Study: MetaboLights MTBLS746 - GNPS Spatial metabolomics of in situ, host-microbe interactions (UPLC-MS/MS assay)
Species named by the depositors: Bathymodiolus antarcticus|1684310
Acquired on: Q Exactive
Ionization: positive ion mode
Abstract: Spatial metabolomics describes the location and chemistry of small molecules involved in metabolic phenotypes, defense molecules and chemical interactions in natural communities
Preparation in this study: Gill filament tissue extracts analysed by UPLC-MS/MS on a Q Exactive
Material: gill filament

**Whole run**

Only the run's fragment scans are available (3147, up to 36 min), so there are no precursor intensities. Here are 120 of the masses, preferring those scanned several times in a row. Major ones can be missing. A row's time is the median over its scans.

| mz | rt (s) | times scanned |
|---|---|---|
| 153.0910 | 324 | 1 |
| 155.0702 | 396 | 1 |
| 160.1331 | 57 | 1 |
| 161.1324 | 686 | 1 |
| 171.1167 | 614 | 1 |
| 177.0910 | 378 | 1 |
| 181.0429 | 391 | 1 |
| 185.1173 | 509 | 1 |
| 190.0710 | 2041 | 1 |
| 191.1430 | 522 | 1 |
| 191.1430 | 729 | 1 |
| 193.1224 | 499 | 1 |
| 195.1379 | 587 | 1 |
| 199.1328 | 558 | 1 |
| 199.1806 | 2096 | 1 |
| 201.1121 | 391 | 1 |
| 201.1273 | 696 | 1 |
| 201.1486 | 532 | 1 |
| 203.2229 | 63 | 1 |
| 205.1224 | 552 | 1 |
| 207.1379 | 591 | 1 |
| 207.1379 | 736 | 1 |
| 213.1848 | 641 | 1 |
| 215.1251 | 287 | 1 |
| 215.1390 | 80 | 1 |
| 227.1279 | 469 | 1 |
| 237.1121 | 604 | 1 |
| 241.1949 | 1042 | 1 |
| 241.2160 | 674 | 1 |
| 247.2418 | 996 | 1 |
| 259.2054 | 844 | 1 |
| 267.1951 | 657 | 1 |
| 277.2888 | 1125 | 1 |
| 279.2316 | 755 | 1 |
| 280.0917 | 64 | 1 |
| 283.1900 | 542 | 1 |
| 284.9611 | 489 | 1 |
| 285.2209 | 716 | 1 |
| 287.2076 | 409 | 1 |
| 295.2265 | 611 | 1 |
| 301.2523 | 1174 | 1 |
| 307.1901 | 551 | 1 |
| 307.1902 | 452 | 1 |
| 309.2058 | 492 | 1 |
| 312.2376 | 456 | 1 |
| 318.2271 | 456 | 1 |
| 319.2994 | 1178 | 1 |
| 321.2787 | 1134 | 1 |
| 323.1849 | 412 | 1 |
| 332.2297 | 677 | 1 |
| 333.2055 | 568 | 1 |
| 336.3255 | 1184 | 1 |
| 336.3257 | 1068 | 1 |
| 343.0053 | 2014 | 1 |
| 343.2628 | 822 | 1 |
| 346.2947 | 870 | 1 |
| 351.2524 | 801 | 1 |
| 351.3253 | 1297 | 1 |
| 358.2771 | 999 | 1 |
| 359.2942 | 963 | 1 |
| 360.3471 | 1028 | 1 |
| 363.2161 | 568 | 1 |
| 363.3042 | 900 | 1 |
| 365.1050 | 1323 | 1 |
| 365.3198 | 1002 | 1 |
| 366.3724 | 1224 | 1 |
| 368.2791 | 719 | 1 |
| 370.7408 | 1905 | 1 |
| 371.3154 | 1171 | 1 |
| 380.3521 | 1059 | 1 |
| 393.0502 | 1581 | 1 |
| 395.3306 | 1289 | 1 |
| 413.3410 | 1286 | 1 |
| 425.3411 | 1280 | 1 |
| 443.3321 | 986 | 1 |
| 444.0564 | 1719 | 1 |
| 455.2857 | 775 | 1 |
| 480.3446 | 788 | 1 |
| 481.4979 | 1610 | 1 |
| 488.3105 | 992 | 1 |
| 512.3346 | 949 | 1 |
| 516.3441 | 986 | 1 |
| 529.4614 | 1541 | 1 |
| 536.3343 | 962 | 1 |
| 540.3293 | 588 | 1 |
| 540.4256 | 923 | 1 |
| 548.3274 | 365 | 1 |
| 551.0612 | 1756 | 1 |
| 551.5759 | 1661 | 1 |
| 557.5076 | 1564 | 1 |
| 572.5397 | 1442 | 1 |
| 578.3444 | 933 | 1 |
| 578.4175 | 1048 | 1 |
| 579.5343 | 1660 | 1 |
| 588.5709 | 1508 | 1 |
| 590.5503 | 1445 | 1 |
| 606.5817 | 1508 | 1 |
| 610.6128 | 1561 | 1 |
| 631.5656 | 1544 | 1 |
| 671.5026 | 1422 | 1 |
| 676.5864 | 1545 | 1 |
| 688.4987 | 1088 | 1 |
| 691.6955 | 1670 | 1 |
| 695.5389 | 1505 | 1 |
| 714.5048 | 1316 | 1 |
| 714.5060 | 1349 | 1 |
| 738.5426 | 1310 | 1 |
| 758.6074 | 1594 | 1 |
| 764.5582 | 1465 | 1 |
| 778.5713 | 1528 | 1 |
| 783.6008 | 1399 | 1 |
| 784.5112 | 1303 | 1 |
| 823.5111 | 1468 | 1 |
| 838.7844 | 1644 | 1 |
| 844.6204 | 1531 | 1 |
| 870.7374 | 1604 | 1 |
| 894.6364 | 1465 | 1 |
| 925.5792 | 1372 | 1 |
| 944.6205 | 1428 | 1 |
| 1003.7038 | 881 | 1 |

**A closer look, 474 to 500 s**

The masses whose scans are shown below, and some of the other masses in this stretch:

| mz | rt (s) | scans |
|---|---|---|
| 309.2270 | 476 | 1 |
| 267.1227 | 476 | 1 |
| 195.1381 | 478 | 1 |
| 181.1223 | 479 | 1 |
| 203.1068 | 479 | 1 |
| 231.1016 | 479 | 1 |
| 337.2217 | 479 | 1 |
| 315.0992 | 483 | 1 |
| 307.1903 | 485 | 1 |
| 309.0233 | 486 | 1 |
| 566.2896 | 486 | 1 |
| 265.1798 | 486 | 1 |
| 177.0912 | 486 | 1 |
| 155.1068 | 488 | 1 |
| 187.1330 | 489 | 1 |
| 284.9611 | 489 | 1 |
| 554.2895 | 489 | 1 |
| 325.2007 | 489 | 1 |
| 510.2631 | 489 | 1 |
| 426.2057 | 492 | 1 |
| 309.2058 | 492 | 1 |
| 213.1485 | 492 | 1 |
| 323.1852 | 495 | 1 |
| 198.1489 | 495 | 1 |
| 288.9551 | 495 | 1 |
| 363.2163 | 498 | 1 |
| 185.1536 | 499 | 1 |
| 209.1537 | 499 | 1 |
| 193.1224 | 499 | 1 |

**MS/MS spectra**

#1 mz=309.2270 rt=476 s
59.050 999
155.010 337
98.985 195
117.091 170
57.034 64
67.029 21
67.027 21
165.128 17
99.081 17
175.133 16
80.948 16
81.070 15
C15H33O6+; most likely C15H32O6 as [M+H]+. No structure assigned. Likely class: Organooxygen compounds.
Fragment ions: 57.034 = C3H5O+; 59.050 = C3H7O+; 117.091 = C6H13O2+ (loss of C9H20O4)

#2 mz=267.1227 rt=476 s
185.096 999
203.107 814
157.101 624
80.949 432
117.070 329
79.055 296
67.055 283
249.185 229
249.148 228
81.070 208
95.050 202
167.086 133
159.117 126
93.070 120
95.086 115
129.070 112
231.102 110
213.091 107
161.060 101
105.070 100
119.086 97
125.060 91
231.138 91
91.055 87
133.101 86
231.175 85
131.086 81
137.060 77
C14H19O5+; most likely C14H18O5 as [M+H]+. No structure assigned.
Fragment ions: 67.055 = C5H7+; 79.055 = C6H7+ (loss of C8H12O5); 81.070 = C6H9+ (loss of C8H10O5); 91.055 = C7H7+ (loss of C7H12O5); 93.070 = C7H9+ (loss of C7H10O5); 95.050 = C6H7O+ (loss of C8H12O4); 95.086 = C7H11+ (loss of C7H8O5); 105.070 = C8H9+ (loss of C6H10O5); 117.070 = C9H9+ (loss of C5H10O5); 119.086 = C9H11+ (loss of C5H8O5); 125.060 = C7H9O2+ (loss of C7H10O3); 129.070 = C10H9+ (loss of C4H10O5); 131.086 = C10H11+ (loss of C4H8O5); 133.101 = C10H13+ (loss of C4H6O5); 137.060 = C8H9O2+ (loss of C6H10O3); 157.101 = C12H13+ (loss of C2H6O5); 159.117 = C12H15+ (loss of C2H4O5); 161.060 = C10H9O2+ (loss of C4H10O3); 167.086 = C13H11+; 185.096 = C13H13O+; 203.107 = C13H15O2+ (loss of CH2O2 + H2O); 213.091 = C14H13O2+ (loss of 3 H2O); 231.102 = C14H15O3+ (loss of 2 H2O)
Structure candidates for C14H18O5 [M+H]+, most likely first: Graphilide, O=C1C=CC(O)C=CCC=CCCCC(C(=O)O)O1: 0.07; O=C(O)C1CCCC(C23C=CC(CC2)O3)C1C(=O)O: 0.03; something else: 0.90

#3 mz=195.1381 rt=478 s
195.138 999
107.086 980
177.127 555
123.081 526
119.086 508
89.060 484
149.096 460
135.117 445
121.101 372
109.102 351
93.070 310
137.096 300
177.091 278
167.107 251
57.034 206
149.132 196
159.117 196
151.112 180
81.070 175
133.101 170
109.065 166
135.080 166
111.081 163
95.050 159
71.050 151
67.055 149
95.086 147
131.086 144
The ion is C12H19O2+.
Fragment ions: 57.034 = C3H5O+ (loss of C9H14O); 67.055 = C5H7+ (loss of C7H12O2); 71.050 = C4H7O+ (loss of C8H12O); 81.070 = C6H9+ (loss of C6H10O2); 93.070 = C7H9+ (loss of C5H10O2); 95.050 = C6H7O+ (loss of C6H12O); 95.086 = C7H11+ (loss of C5H8O2); 107.086 = C8H11+ (loss of C4H8O2); 109.065 = C7H9O+ (loss of C5H10O); 109.102 = C8H13+ (loss of C4H6O2); 111.081 = C7H11O+ (loss of C5H8O); 119.086 = C9H11+ (loss of C3H8O2); 123.081 = C8H11O+ (loss of C4H8O); 131.086 = C10H11+; 133.101 = C10H13+ (loss of C2H6O2); 135.080 = C9H11O+ (loss of C3H8O); 135.117 = C10H15+ (loss of C2H4O2); 137.096 = C9H13O+ (loss of C3H6O); 149.096 = C10H13O+ (loss of C2H6O); 149.132 = C11H17+ (loss of CH2O2); 151.112 = C10H15O+ (loss of C2H4O); 159.117 = C12H15+ (loss of 2 H2O); 167.107 = C10H15O2+ (loss of C2H4); 177.127 = C12H17O+ (loss of H2O); 195.138 = precursor

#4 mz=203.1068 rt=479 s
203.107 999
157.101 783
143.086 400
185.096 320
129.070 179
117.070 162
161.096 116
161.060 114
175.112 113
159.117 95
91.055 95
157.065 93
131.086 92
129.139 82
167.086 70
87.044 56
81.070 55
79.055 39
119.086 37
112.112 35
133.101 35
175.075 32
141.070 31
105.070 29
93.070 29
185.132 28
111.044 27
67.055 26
The ion is C13H15O2+.
Fragment ions: 79.055 = C6H7+ (loss of C7H8O2); 81.070 = C6H9+ (loss of C7H6O2); 87.044 = C4H7O2+ (loss of C9H8); 91.055 = C7H7+ (loss of C6H8O2); 117.070 = C9H9+ (loss of C4H6O2); 119.086 = C9H11+ (loss of C4H4O2); 129.070 = C10H9+ (loss of C3H6O2); 131.086 = C10H11+ (loss of C3H4O2); 133.101 = C10H13+ (loss of C3H2O2); 143.086 = C11H11+ (loss of C2H4O2); 157.065 = C11H9O+ (loss of C2H6O); 157.101 = C12H13+ (loss of CH2O2); 159.117 = C12H15+ (loss of CO2); 161.060 = C10H9O2+ (loss of C3H6); 161.096 = C11H13O+ (loss of C2H2O); 167.086 = C13H11+ (loss of 2 H2O); 175.075 = C11H11O2+ (loss of C2H4); 175.112 = C12H15O+ (loss of CO); 185.096 = C13H13O+ (loss of H2O); 203.107 = precursor

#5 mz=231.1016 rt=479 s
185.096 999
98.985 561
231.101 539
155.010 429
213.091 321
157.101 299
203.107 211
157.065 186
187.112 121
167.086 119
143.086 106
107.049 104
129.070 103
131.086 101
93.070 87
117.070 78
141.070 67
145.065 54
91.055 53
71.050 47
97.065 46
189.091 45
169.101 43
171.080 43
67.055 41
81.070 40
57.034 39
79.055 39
Comes out with scan 2, and the two masses fit one molecule, C14H18O5, as [M+H]+ there and [M+H-2H2O]+ here. That would make the ion C14H15O3+.
Fragment ions: 67.055 = C5H7+ (loss of C9H8O3); 71.050 = C4H7O+ (loss of C10H8O2); 81.070 = C6H9+ (loss of C8H6O3); 91.055 = C7H7+ (loss of C7H8O3); 93.070 = C7H9+ (loss of C7H6O3); 97.065 = C6H9O+ (loss of C8H6O2); 107.049 = C7H7O+ (loss of C7H8O2); 117.070 = C9H9+ (loss of C5H6O3); 129.070 = C10H9+ (loss of C4H6O3); 131.086 = C10H11+ (loss of C4H4O3); 141.070 = C11H9+ (loss of C3H6O3); 143.086 = C11H11+ (loss of C3H4O3); 145.065 = C10H9O+ (loss of C4H6O2); 157.065 = C11H9O+ (loss of C3H6O2); 157.101 = C12H13+ (loss of C2H2O3); 167.086 = C13H11+ (loss of CH2O2 + H2O); 169.101 = C13H13+ (loss of CH2O3); 171.080 = C12H11O+ (loss of C2H4O2); 185.096 = C13H13O+ (loss of CH2O2); 187.112 = C13H15O+ (loss of CO2); 189.091 = C12H13O2+ (loss of C2H2O); 203.107 = C13H15O2+ (loss of CO); 213.091 = C14H13O2+ (loss of H2O); 231.101 = precursor

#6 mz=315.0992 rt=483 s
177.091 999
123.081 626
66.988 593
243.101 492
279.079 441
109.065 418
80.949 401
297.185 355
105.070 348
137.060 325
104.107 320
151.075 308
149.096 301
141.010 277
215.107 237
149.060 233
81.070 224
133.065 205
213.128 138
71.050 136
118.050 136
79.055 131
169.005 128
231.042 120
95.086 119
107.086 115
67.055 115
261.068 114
Best ion formula, uncertain: C15H20ClO5+.
Fragment ions: 67.055 = C5H7+; 71.050 = C4H7O+; 79.055 = C6H7+; 81.070 = C6H9+; 95.086 = C7H11+; 105.070 = C8H9+; 107.086 = C8H11+; 109.065 = C7H9O+; 123.081 = C8H11O+ (loss of C7H9ClO4); 133.065 = C9H9O+ (loss of C6H11ClO4); 137.060 = C8H9O2+ (loss of C7H11ClO3); 141.010 = C7H6ClO+ (loss of C8H14O4); 149.060 = C9H9O2+ (loss of C6H11ClO3); 149.096 = C10H13O+ (loss of C5H7ClO4); 151.075 = C9H11O2+ (loss of C6H9ClO3); 169.005 = C8H6ClO2+ (loss of C7H14O3); 177.091 = C11H13O2+ (loss of C4H7ClO3); 213.128 = C15H17O+; 215.107 = C14H15O2+; 231.042 = C10H12ClO4+ (loss of C5H8O); 261.068 = C15H14ClO2+ (loss of 3 H2O); 279.079 = C15H16ClO3+ (loss of 2 H2O)

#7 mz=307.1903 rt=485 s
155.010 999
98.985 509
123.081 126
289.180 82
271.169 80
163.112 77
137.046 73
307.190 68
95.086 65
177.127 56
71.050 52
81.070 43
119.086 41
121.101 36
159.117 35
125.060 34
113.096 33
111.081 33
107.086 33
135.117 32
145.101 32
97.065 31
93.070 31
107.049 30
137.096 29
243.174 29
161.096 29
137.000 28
The ion is C18H27O4+. Some main peaks are unassigned, so the spectrum may be mixed.

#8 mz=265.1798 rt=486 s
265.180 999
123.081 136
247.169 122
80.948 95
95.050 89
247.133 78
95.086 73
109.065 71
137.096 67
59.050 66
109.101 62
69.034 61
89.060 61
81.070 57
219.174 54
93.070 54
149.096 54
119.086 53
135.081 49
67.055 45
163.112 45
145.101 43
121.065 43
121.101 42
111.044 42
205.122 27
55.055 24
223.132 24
The ion is C16H25O3+.
Fragment ions: 55.055 = C4H7+; 59.050 = C3H7O+; 67.055 = C5H7+ (loss of C11H18O3); 69.034 = C4H5O+ (loss of C12H20O2); 81.070 = C6H9+ (loss of C10H16O3); 93.070 = C7H9+ (loss of C9H16O3); 95.050 = C6H7O+ (loss of C10H18O2); 95.086 = C7H11+ (loss of C9H14O3); 109.065 = C7H9O+ (loss of C9H16O2); 109.101 = C8H13+ (loss of C8H12O3); 111.044 = C6H7O2+ (loss of C10H18O); 119.086 = C9H11+ (loss of C7H14O3); 121.065 = C8H9O+ (loss of C8H16O2); 123.081 = C8H11O+ (loss of C8H14O2); 135.081 = C9H11O+ (loss of C7H14O2); 137.096 = C9H13O+ (loss of C7H12O2); 145.101 = C11H13+ (loss of C5H12O3); 149.096 = C10H13O+ (loss of C6H12O2); 163.112 = C11H15O+ (loss of C5H10O2); 205.122 = C13H17O2+ (loss of C3H8O); 219.174 = C15H23O+ (loss of CH2O2); 247.169 = C16H23O2+ (loss of H2O); 265.180 = precursor

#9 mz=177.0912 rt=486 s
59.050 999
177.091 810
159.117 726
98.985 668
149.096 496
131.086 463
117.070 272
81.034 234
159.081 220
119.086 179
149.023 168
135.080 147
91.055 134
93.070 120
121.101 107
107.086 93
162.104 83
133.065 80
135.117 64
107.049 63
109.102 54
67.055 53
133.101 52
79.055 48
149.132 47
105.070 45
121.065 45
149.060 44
The ion is C11H13O2+.
Fragment ions: 59.050 = C3H7O+ (loss of C8H6O); 67.055 = C5H7+ (loss of C6H6O2); 79.055 = C6H7+ (loss of C5H6O2); 81.034 = C5H5O+ (loss of C6H8O); 91.055 = C7H7+ (loss of C4H6O2); 93.070 = C7H9+ (loss of C4H4O2); 105.070 = C8H9+ (loss of C3H4O2); 107.049 = C7H7O+ (loss of C4H6O); 107.086 = C8H11+ (loss of C3H2O2); 117.070 = C9H9+ (loss of C2H4O2); 119.086 = C9H11+ (loss of C2H2O2); 121.065 = C8H9O+ (loss of C3H4O); 131.086 = C10H11+ (loss of CH2O2); 133.065 = C9H9O+ (loss of C2H4O); 133.101 = C10H13+ (loss of CO2); 135.080 = C9H11O+ (loss of C2H2O); 149.060 = C9H9O2+ (loss of C2H4); 149.096 = C10H13O+ (loss of CO); 159.081 = C11H11O+ (loss of H2O); 177.091 = precursor
Structure candidates for C11H12O2 [M+H]+, most likely first: Cinnamyl acetate, CC(=O)OCC=Cc1ccccc1: 0.19; something else: 0.81

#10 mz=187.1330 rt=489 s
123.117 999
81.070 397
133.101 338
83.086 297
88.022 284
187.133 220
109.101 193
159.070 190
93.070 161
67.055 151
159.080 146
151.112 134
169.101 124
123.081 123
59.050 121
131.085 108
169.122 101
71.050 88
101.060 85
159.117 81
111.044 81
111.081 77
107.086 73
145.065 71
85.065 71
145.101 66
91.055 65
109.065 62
The ion is C10H19O3+.
Fragment ions: 59.050 = C3H7O+ (loss of C7H12O2); 67.055 = C5H7+ (loss of C5H12O3); 71.050 = C4H7O+ (loss of C6H12O2); 81.070 = C6H9+ (loss of C4H10O3); 83.086 = C6H11+ (loss of C4H8O3); 85.065 = C5H9O+ (loss of C5H10O2); 91.055 = C7H7+; 93.070 = C7H9+; 101.060 = C5H9O2+ (loss of C5H10O); 107.086 = C8H11+; 109.065 = C7H9O+; 109.101 = C8H13+ (loss of C2H6O3); 111.081 = C7H11O+ (loss of C3H8O2); 123.081 = C8H11O+; 123.117 = C9H15+ (loss of CH2O2 + H2O); 133.101 = C10H13+ (loss of 3 H2O); 151.112 = C10H15O+ (loss of 2 H2O); 169.122 = C10H17O2+ (loss of H2O); 187.133 = precursor

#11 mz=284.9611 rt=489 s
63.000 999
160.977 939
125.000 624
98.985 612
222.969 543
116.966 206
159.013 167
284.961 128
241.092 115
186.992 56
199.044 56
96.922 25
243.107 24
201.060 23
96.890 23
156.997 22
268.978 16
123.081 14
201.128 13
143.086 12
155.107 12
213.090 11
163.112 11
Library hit: Tris(2-chloroethyl) phosphate; C6H12Cl3O4P; [M+H]+; O=P(OCCCl)(OCCCl)OCCCl.

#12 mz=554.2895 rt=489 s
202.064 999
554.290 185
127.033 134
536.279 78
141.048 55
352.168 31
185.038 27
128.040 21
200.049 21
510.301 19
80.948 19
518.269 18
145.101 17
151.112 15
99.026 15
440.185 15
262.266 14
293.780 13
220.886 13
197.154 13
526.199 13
Formula candidates: C27H44N3O7S+, score 0.55. Top candidate: [M+H]+ of C27H43N3O7S. If C27H44N3O7S+: assigned product ions: 536.279 C27H42N3O6S+, 202.064 C7H12N3O2S+, 141.048 C6H9N2S+, 127.033 C5H7N2S+. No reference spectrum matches.

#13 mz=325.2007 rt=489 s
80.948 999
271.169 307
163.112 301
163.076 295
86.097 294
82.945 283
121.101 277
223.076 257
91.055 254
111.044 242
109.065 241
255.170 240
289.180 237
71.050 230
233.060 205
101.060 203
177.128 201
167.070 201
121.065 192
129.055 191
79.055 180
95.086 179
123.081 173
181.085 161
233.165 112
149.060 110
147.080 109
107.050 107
Neutral losses: 2 H2O to 289.180, 3 H2O to 271.169. By mass alone: 163.112 C11H15O+, 147.080 C10H11O+, 129.055 C6H9O3+, 123.081 C8H11O+, 121.065 C8H9O+, 111.044 C6H7O2+, 109.065 C7H9O+, 107.050 C7H7O+, 101.060 C5H9O2+, 95.086 C7H11+, 91.055 C7H7+, 86.097 C5H12N+, 79.055 C6H7+, 71.050 C4H7O+. Commonly read as 91.055 (benzyl or tropylium), 86.097 (leucine or isoleucine immonium), though other structures fit. Formula: undetermined. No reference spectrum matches.

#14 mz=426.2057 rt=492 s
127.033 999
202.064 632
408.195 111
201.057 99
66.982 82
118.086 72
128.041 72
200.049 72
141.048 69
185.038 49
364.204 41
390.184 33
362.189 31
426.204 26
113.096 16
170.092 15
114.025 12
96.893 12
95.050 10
Best ion formula, uncertain: C20H32N3O5S+.
Fragment ions: 118.086 = C5H12NO2+; 127.033 = C5H7N2S+; 141.048 = C6H9N2S+; 185.038 = C7H9N2O2S+; 200.049 = C7H10N3O2S+; 202.064 = C7H12N3O2S+; 408.195 = C20H30N3O4S+ (loss of H2O); 426.204 = precursor

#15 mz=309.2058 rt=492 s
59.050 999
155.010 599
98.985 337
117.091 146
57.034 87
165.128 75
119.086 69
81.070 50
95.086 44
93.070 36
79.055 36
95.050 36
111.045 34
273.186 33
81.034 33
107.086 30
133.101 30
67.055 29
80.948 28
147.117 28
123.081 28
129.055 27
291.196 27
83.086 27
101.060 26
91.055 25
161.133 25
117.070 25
The ion is C18H29O4+.
Fragment ions: 57.034 = C3H5O+; 59.050 = C3H7O+; 81.070 = C6H9+; 95.086 = C7H11+; 117.091 = C6H13O2+ (loss of C12H16O2); 119.086 = C9H11+ (loss of C9H18O4); 165.128 = C11H17O+ (loss of C7H12O3)

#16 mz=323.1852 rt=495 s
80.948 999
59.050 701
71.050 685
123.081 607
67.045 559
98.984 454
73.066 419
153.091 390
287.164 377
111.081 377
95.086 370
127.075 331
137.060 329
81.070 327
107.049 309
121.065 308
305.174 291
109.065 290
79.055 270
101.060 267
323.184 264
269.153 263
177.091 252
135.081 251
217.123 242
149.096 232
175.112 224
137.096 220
Best ion formula, uncertain: C18H27O5+.
Fragment ions: 59.050 = C3H7O+; 71.050 = C4H7O+; 73.066 = C4H9O+; 79.055 = C6H7+; 81.070 = C6H9+; 95.086 = C7H11+; 101.060 = C5H9O2+; 107.049 = C7H7O+; 109.065 = C7H9O+; 111.081 = C7H11O+; 121.065 = C8H9O+; 123.081 = C8H11O+; 127.075 = C7H11O2+ (loss of C11H16O3); 135.081 = C9H11O+ (loss of C9H16O4); 137.060 = C8H9O2+ (loss of C10H18O3); 137.096 = C9H13O+ (loss of C9H14O4); 149.096 = C10H13O+ (loss of C8H14O4); 153.091 = C9H13O2+ (loss of C9H14O3); 175.112 = C12H15O+ (loss of C6H12O4); 177.091 = C11H13O2+ (loss of C7H14O3); 217.123 = C14H17O2+ (loss of C4H10O3); 269.153 = C18H21O2+ (loss of 3 H2O); 287.164 = C18H23O3+ (loss of 2 H2O); 323.184 = precursor
Structure candidates for C18H26O5 [M+H]+, most likely first: CC=CCC1C(=O)OC2OC3(C)CCC4C(C)CCC1C24OO3: 0.09; COC(=O)C(C)=CC1C2C=CC(O2)C1C1CC(C)OC(C)(C)O1: 0.06; something else: 0.85

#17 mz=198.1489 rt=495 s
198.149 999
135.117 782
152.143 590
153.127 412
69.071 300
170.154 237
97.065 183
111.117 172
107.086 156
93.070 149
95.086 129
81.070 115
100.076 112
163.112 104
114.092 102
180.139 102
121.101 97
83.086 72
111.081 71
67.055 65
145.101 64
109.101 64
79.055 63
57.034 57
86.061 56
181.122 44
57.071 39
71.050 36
The ion is C11H20NO2+.
Fragment ions: 57.034 = C3H5O+ (loss of C8H15NO); 57.071 = C4H9+ (loss of C7H11NO2); 67.055 = C5H7+ (loss of C6H13NO2); 69.071 = C5H9+ (loss of C6H11NO2); 71.050 = C4H7O+ (loss of C7H13NO); 79.055 = C6H7+ (loss of C5H13NO2); 81.070 = C6H9+ (loss of C5H11NO2); 83.086 = C6H11+ (loss of C5H9NO2); 86.061 = C4H8NO+ (loss of C7H12O); 93.070 = C7H9+ (loss of C4H11NO2); 95.086 = C7H11+ (loss of C4H9NO2); 97.065 = C6H9O+ (loss of C5H11NO); 100.076 = C5H10NO+ (loss of C6H10O); 107.086 = C8H11+ (loss of C3H9NO2); 109.101 = C8H13+ (loss of C3H7NO2); 111.081 = C7H11O+ (loss of C4H9NO); 111.117 = C8H15+ (loss of C3H5NO2); 114.092 = C6H12NO+ (loss of C5H8O); 135.117 = C10H15+ (loss of CH5NO2); 145.101 = C11H13+ (loss of 2 H2O + NH3); 152.143 = C10H18N+ (loss of CH2O2); 153.127 = C10H17O+ (loss of CH3NO); 163.112 = C11H15O+ (loss of H2O + NH3); 170.154 = C10H20NO+ (loss of CO); 180.139 = C11H18NO+ (loss of H2O); 181.122 = C11H17O2+ (loss of NH3); 198.149 = precursor

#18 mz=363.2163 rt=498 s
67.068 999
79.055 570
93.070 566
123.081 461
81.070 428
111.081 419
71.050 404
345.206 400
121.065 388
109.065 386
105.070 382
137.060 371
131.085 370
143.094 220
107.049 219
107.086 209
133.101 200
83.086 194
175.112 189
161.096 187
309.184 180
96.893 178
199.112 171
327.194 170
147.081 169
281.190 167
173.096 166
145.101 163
C21H31O5+; most likely C21H30O5 as [M+H]+. No structure assigned.
Fragment ions: 71.050 = C4H7O+; 79.055 = C6H7+; 81.070 = C6H9+; 83.086 = C6H11+; 93.070 = C7H9+; 105.070 = C8H9+; 107.049 = C7H7O+; 107.086 = C8H11+; 109.065 = C7H9O+; 111.081 = C7H11O+; 121.065 = C8H9O+; 123.081 = C8H11O+; 131.085 = C10H11+; 133.101 = C10H13+; 137.060 = C8H9O2+; 145.101 = C11H13+; 147.081 = C10H11O+; 161.096 = C11H13O+; 173.096 = C12H13O+ (loss of C9H18O4); 175.112 = C12H15O+ (loss of C9H16O4); 199.112 = C14H15O+ (loss of C7H16O4); 281.190 = C20H25O+
Structure candidates for C21H30O5 [M+H]+, most likely first: O=C(O)CCCC(O)C(O)C=CC=CC#CC=CC(O)C1CCCCC1: 0.07; 17,21-dihydroxy-5beta-pregnane-3,11,20-trione, CC12CCC(=O)CC1CCC1C2C(=O)CC2(C)C1CCC2(O)C(=O)CO: 0.05; something else: 0.88

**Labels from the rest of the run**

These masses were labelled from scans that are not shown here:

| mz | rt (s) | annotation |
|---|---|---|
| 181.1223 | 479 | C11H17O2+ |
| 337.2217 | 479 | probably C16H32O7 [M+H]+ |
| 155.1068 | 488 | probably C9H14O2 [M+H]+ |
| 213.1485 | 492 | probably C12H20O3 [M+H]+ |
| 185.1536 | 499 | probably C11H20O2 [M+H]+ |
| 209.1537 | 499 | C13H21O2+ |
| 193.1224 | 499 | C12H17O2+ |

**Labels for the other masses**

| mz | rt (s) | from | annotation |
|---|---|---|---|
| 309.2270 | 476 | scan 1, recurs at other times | probably C15H32O6 [M+H]+ (perhaps background, or a peak's tail) |
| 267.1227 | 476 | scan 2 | probably C14H18O5 [M+H]+ |
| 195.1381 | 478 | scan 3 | C12H19O2+ |
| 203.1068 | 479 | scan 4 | C13H15O2+ |
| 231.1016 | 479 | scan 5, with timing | probably [M+H-2H2O]+ of the molecule that gives 267.1227 (C14H18O5) |
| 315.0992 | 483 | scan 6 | tentatively C15H20ClO5+ |
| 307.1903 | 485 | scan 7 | probably C18H27O4+ (the spectrum may be mixed) |
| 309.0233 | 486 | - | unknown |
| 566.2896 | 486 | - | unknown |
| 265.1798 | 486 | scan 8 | C16H25O3+ |
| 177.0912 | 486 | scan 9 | C11H13O2+ |
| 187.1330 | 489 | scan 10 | C10H19O3+ |
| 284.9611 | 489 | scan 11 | putatively Tris(2-chloroethyl) phosphate, C6H12Cl3O4P [M+H]+, usually a lab contaminant |
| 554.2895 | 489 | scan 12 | unknown |
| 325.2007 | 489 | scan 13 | unknown |
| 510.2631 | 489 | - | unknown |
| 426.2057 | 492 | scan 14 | tentatively C20H32N3O5S+ |
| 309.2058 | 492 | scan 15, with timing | probably [2M+H]+ of the molecule that gives 155.1068 (C9H14O2) |
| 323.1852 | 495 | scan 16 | tentatively C18H27O5+ |
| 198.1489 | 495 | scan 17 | C11H20NO2+ |
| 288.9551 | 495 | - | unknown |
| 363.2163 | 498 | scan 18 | probably C21H30O5 [M+H]+ |

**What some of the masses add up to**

- At 476 s, 2 masses probably come from one molecule, C14H18O5: 267.1227 [M+H]+ and 231.1016 [M+H-2H2O]+.
- At 488 s, 2 masses probably come from one molecule, C9H14O2: 155.1068 [M+H]+ and 309.2058 [2M+H]+.